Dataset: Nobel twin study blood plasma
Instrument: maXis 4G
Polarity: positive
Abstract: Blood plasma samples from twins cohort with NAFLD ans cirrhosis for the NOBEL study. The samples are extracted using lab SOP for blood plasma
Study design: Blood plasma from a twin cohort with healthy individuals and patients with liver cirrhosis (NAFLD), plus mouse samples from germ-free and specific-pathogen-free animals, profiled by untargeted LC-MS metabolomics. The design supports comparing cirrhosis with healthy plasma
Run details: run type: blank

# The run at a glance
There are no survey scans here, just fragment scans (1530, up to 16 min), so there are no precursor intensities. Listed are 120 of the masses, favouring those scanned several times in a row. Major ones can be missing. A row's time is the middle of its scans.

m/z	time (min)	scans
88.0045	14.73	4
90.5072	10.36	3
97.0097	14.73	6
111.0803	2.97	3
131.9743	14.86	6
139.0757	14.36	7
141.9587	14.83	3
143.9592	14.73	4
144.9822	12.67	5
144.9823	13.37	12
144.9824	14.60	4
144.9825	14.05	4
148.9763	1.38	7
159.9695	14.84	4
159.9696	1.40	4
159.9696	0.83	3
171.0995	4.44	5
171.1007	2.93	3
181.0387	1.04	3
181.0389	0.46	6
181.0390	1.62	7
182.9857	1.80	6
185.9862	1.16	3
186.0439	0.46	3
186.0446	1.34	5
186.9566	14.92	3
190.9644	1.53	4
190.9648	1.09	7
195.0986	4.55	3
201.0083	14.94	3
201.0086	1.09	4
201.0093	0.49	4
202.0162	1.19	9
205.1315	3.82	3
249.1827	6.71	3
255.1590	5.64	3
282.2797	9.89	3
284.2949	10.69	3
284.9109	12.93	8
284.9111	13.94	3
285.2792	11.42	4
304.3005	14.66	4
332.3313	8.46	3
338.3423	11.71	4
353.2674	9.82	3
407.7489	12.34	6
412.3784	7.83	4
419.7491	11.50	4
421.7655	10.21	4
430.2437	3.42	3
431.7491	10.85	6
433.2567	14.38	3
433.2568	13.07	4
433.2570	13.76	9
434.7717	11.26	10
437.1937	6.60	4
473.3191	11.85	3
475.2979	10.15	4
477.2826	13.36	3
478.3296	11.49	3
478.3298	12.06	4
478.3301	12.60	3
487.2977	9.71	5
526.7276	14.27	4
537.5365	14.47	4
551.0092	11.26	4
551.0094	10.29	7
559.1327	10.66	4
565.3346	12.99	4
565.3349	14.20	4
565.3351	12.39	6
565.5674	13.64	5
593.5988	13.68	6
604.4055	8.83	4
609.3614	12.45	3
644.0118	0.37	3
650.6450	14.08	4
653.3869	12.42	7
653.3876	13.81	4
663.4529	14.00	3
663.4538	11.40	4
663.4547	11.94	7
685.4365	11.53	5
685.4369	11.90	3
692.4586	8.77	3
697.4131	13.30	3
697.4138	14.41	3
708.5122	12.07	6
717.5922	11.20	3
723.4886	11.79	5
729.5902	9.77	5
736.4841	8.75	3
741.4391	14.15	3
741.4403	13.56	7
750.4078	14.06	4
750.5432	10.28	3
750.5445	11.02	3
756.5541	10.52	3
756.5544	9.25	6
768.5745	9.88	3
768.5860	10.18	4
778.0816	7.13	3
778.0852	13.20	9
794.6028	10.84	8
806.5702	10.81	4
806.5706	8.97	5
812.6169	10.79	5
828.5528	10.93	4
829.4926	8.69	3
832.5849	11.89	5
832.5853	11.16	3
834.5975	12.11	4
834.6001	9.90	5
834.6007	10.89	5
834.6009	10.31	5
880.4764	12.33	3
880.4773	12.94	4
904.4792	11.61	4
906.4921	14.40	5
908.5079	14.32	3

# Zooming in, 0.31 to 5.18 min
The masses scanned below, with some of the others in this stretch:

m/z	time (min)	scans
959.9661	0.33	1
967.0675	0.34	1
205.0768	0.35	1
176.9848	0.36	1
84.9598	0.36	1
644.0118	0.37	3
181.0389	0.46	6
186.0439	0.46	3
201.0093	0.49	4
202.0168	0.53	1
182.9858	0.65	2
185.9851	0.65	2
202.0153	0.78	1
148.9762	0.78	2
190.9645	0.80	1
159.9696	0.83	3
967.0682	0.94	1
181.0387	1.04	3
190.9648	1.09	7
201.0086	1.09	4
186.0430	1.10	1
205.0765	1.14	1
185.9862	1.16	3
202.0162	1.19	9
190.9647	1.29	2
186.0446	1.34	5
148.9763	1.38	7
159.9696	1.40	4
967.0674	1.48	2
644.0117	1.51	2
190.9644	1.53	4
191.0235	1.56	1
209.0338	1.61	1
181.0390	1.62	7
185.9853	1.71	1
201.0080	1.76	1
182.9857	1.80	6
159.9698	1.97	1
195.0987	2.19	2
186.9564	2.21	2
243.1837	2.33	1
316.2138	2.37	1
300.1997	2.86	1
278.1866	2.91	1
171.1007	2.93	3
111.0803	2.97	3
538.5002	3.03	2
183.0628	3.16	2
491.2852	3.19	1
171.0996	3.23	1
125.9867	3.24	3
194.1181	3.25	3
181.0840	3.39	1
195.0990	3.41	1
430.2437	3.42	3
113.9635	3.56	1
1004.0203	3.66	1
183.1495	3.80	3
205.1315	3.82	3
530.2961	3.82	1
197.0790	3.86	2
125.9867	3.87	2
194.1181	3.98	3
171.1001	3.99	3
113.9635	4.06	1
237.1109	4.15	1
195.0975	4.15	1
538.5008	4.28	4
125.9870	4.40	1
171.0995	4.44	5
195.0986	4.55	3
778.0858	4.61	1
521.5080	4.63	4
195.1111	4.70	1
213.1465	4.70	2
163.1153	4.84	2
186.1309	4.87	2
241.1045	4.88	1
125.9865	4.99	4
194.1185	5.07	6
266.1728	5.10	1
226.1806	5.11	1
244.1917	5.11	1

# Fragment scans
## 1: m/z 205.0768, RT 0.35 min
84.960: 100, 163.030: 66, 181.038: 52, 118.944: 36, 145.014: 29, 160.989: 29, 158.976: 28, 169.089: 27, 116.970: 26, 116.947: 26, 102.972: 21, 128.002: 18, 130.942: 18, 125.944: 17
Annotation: Losses from the precursor: C3H6 to 163.030.

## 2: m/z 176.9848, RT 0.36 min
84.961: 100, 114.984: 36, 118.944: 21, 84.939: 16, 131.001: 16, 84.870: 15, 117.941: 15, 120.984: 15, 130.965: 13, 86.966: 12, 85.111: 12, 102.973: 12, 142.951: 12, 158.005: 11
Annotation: Likely inorganic or metal-containing ion.

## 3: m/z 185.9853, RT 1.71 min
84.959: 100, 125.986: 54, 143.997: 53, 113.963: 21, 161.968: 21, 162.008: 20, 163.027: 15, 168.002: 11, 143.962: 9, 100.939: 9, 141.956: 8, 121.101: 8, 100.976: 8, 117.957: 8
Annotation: Likely inorganic or metal-containing ion.

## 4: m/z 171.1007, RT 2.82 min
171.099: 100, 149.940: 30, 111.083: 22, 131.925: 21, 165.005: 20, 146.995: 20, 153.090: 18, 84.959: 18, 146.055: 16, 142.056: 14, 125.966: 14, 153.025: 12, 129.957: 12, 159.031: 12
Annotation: Losses from the precursor: H2O to 153.090.

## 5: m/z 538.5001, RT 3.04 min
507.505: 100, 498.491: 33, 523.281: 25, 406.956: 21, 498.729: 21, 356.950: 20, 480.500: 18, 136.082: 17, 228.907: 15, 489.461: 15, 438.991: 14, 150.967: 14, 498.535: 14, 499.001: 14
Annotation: Likely inorganic or metal-containing ion.

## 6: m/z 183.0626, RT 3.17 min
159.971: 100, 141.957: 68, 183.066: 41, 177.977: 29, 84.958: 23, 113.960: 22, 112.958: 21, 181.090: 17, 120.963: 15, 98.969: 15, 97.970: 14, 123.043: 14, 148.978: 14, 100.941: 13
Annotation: Likely inorganic or metal-containing ion. A better scan would help confirm this.

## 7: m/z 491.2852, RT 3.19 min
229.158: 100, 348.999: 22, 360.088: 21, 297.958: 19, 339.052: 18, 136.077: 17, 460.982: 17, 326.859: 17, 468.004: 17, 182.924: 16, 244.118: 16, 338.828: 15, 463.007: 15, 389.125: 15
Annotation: Ion formula probably C25H39N4O6+. Much of the strong signal is not assigned to this ion.

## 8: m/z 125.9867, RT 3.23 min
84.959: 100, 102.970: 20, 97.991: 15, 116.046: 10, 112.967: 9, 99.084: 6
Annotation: Ion formula probably C3H6Cl2N+. A better scan would help confirm this.

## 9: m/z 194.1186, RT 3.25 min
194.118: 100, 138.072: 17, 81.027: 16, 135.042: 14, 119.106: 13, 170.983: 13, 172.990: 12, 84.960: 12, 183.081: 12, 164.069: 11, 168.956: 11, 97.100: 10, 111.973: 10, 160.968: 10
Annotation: Ion formula probably C11H16NO2+. A better scan would help confirm this.

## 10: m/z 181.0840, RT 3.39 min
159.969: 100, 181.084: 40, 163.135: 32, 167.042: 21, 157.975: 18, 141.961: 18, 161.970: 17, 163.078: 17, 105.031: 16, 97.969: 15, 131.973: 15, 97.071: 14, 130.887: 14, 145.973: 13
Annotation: Likely inorganic or metal-containing ion. A better scan would help confirm this.

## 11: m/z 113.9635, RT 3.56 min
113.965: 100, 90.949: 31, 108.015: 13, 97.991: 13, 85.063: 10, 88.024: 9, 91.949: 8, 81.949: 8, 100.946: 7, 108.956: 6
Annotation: Probably not a sample metabolite as such: iron adduct ion, FeC2H4NO+. A better scan would help confirm this.

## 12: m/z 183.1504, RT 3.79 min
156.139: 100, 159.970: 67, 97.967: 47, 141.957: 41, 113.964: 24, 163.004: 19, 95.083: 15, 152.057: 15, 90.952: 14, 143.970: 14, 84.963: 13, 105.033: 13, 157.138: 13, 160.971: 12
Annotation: Composition C10H19N2O+; not identified further. A better scan would help confirm this. Much of the strong signal is not assigned to this ion.

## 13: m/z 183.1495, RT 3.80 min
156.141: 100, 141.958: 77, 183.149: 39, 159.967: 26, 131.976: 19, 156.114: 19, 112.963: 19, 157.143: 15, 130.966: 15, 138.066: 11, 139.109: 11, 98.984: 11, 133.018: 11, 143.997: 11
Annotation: Composition C10H19N2O+; not identified further. A better scan would help confirm this. Much of the strong signal is not assigned to this ion.

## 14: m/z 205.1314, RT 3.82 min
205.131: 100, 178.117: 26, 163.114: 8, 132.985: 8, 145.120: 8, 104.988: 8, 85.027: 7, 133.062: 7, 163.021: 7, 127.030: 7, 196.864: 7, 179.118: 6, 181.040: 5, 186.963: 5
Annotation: Composition C10H18N2NaO+; not identified further. A better scan would help confirm this.

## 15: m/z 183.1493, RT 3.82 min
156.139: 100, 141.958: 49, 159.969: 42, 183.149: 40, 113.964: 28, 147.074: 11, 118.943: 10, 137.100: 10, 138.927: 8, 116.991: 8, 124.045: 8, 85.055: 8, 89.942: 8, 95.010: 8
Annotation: Likely formula C10H18N2O ([M+H]+, ion C10H19N2O+).

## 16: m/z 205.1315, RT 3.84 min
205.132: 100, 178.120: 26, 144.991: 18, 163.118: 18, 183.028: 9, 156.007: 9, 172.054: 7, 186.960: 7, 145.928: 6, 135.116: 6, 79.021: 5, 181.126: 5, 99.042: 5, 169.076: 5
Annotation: Appears at about the same time as scan 15, and the two masses fit one molecule, C10H18N2O, as [M+H]+ there and [M+Na]+ here. That would make the ion C10H18N2NaO+.

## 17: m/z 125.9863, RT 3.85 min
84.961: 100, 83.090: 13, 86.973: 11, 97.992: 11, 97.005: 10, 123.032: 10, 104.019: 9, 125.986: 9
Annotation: Likely inorganic or metal-containing ion. A better scan would help confirm this.

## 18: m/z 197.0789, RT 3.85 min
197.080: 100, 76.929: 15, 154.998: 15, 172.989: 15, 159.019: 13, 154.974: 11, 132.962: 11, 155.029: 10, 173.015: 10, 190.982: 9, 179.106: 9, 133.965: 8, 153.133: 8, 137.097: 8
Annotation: Composition C8H14NaO4+; not identified further. This ion alone may not settle the call.

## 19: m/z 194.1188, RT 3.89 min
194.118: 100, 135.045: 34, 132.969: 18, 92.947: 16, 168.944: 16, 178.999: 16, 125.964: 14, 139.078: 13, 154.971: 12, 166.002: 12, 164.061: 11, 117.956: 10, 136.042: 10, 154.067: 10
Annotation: Ion formula probably C11H16NO2+. A better scan would help confirm this.

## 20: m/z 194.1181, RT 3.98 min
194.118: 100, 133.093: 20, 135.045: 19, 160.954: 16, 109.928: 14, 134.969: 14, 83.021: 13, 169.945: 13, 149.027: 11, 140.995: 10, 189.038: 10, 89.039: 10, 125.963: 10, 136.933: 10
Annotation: Ion formula probably C11H16NO2+.

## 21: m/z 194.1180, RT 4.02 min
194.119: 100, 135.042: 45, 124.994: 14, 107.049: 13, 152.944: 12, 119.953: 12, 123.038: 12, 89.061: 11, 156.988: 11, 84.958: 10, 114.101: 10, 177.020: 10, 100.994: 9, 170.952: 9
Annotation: Ion formula probably C11H16NO2+.

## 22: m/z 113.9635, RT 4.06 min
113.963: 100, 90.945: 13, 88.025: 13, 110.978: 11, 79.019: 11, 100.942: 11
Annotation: Probably not a sample metabolite as such: iron adduct ion, FeC2H4NO+. A better scan would help confirm this.

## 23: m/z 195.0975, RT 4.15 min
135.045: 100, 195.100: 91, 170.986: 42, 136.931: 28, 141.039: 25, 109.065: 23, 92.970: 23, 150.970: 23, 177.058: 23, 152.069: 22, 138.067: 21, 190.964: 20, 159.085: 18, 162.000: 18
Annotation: No annotation.

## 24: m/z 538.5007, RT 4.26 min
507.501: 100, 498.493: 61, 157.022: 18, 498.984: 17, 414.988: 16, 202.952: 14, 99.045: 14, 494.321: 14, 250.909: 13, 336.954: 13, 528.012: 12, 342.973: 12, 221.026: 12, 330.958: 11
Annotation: Likely inorganic or metal-containing ion.

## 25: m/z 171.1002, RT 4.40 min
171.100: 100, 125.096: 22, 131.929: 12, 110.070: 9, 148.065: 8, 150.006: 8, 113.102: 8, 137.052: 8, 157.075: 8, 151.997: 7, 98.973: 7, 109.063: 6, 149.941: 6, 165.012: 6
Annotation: Losses from the precursor: CH2O2 to 125.096.

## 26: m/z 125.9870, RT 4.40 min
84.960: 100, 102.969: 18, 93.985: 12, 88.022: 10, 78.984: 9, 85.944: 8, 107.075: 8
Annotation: Likely inorganic or metal-containing ion.

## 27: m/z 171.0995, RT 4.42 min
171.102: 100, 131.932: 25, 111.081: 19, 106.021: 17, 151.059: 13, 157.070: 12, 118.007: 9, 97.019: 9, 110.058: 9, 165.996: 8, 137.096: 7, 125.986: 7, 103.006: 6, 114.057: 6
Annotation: No annotation.

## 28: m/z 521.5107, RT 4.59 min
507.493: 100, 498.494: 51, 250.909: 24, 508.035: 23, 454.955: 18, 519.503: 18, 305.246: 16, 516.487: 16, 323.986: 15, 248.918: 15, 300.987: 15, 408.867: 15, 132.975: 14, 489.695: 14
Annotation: Likely inorganic or metal-containing ion.

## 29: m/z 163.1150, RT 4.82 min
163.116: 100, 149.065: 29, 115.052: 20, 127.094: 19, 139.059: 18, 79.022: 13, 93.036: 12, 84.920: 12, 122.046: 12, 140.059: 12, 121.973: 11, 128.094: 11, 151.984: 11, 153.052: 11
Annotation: Ion formula probably C8H19OS+. A better scan would help confirm this.

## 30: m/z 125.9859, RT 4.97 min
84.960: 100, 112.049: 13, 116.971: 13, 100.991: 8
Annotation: Likely inorganic or metal-containing ion.

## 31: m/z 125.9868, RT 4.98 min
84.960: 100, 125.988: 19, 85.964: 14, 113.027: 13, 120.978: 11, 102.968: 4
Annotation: Likely inorganic or metal-containing ion.

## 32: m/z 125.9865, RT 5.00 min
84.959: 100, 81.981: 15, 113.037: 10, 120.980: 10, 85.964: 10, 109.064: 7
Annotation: Likely inorganic or metal-containing ion.

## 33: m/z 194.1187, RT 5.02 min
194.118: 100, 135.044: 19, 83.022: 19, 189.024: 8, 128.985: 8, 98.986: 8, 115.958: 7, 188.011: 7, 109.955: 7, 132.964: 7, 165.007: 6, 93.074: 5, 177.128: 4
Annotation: Ion formula probably C11H16NO2+. A better scan would help confirm this.

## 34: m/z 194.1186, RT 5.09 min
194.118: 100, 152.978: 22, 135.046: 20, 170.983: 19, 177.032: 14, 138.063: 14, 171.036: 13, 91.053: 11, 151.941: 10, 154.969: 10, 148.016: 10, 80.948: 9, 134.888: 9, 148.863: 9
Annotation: Ion formula probably C11H16NO2+. A better scan would help confirm this.

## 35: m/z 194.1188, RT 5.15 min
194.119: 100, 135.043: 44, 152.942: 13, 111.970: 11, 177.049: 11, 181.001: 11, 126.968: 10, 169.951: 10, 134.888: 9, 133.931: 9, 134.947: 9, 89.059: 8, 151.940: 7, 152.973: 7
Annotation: Ion formula probably C11H16NO2+. A better scan would help confirm this.

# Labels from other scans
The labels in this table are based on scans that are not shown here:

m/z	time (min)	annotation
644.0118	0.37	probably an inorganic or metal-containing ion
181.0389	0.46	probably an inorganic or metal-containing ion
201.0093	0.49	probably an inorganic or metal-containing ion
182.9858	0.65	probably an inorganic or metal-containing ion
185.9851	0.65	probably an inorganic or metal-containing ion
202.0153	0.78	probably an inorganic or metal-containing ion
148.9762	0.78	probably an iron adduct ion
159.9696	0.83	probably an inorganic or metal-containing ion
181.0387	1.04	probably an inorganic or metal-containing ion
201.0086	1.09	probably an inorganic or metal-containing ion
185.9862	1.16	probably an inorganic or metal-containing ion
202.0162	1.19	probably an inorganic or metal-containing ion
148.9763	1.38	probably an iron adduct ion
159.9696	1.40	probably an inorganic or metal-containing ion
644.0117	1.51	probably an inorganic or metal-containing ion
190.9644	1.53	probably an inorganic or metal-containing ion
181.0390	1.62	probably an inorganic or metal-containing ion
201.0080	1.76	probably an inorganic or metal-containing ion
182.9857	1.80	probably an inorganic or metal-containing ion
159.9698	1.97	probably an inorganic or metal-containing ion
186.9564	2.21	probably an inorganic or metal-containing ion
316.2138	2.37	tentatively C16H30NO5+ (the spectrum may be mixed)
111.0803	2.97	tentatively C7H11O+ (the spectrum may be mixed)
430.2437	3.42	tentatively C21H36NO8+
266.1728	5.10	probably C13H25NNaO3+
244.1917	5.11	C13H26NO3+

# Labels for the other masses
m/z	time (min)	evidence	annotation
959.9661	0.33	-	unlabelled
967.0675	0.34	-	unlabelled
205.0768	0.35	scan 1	unlabelled
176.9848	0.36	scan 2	probably an inorganic or metal-containing ion
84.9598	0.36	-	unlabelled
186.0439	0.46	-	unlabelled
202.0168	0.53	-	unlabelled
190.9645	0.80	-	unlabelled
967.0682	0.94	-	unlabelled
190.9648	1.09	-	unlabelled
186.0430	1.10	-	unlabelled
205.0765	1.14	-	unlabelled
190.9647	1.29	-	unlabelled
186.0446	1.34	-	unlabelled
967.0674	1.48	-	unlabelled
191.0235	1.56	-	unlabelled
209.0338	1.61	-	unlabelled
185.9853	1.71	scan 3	probably an inorganic or metal-containing ion
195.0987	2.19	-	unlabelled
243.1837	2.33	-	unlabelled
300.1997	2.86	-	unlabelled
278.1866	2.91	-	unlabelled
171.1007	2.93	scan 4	unlabelled
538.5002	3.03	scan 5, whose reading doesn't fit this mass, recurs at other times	unlabelled (perhaps background, or a peak's tail)
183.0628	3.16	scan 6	probably an inorganic or metal-containing ion
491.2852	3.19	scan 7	tentatively C25H39N4O6+ (the spectrum may be mixed)
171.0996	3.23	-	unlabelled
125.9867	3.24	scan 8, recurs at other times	tentatively C3H6Cl2N+ (perhaps background, or a peak's tail)
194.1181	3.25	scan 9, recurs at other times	tentatively C11H16NO2+ (perhaps background, or a peak's tail)
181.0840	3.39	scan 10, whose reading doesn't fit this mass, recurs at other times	unlabelled (perhaps background, or a peak's tail)
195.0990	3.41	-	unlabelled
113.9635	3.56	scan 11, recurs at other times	probably an iron adduct ion (perhaps background, or a peak's tail)
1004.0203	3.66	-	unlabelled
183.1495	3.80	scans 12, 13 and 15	probably C10H18N2O [M+H]+
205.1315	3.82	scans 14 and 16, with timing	probably [M+Na]+ of the molecule that gives 183.1495 (C10H18N2O)
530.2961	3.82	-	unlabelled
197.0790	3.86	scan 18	probably C8H14NaO4+
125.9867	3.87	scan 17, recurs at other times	probably an inorganic or metal-containing ion (perhaps background, or a peak's tail)
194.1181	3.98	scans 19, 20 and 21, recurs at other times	tentatively C11H16NO2+ (perhaps background, or a peak's tail)
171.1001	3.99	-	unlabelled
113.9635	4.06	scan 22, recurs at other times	probably an iron adduct ion (perhaps background, or a peak's tail)
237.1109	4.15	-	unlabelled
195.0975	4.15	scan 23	unlabelled
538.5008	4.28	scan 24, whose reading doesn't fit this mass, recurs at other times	unlabelled (perhaps background, or a peak's tail)
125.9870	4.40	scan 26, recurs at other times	probably an inorganic or metal-containing ion (perhaps background, or a peak's tail)
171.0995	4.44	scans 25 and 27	unlabelled
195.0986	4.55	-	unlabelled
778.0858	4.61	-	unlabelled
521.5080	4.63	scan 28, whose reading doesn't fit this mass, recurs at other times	unlabelled (perhaps background, or a peak's tail)
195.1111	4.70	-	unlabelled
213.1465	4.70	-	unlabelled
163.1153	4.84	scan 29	tentatively C8H19OS+
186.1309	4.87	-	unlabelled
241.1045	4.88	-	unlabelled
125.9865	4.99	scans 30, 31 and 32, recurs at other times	probably an inorganic or metal-containing ion (perhaps background, or a peak's tail)
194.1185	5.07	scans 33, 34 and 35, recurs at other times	tentatively C11H16NO2+ (perhaps background, or a peak's tail)
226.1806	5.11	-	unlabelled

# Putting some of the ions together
- At 3.80 min, 2 masses probably come from one molecule, C10H18N2O: 183.1495 [M+H]+ and 205.1315 [M+Na]+.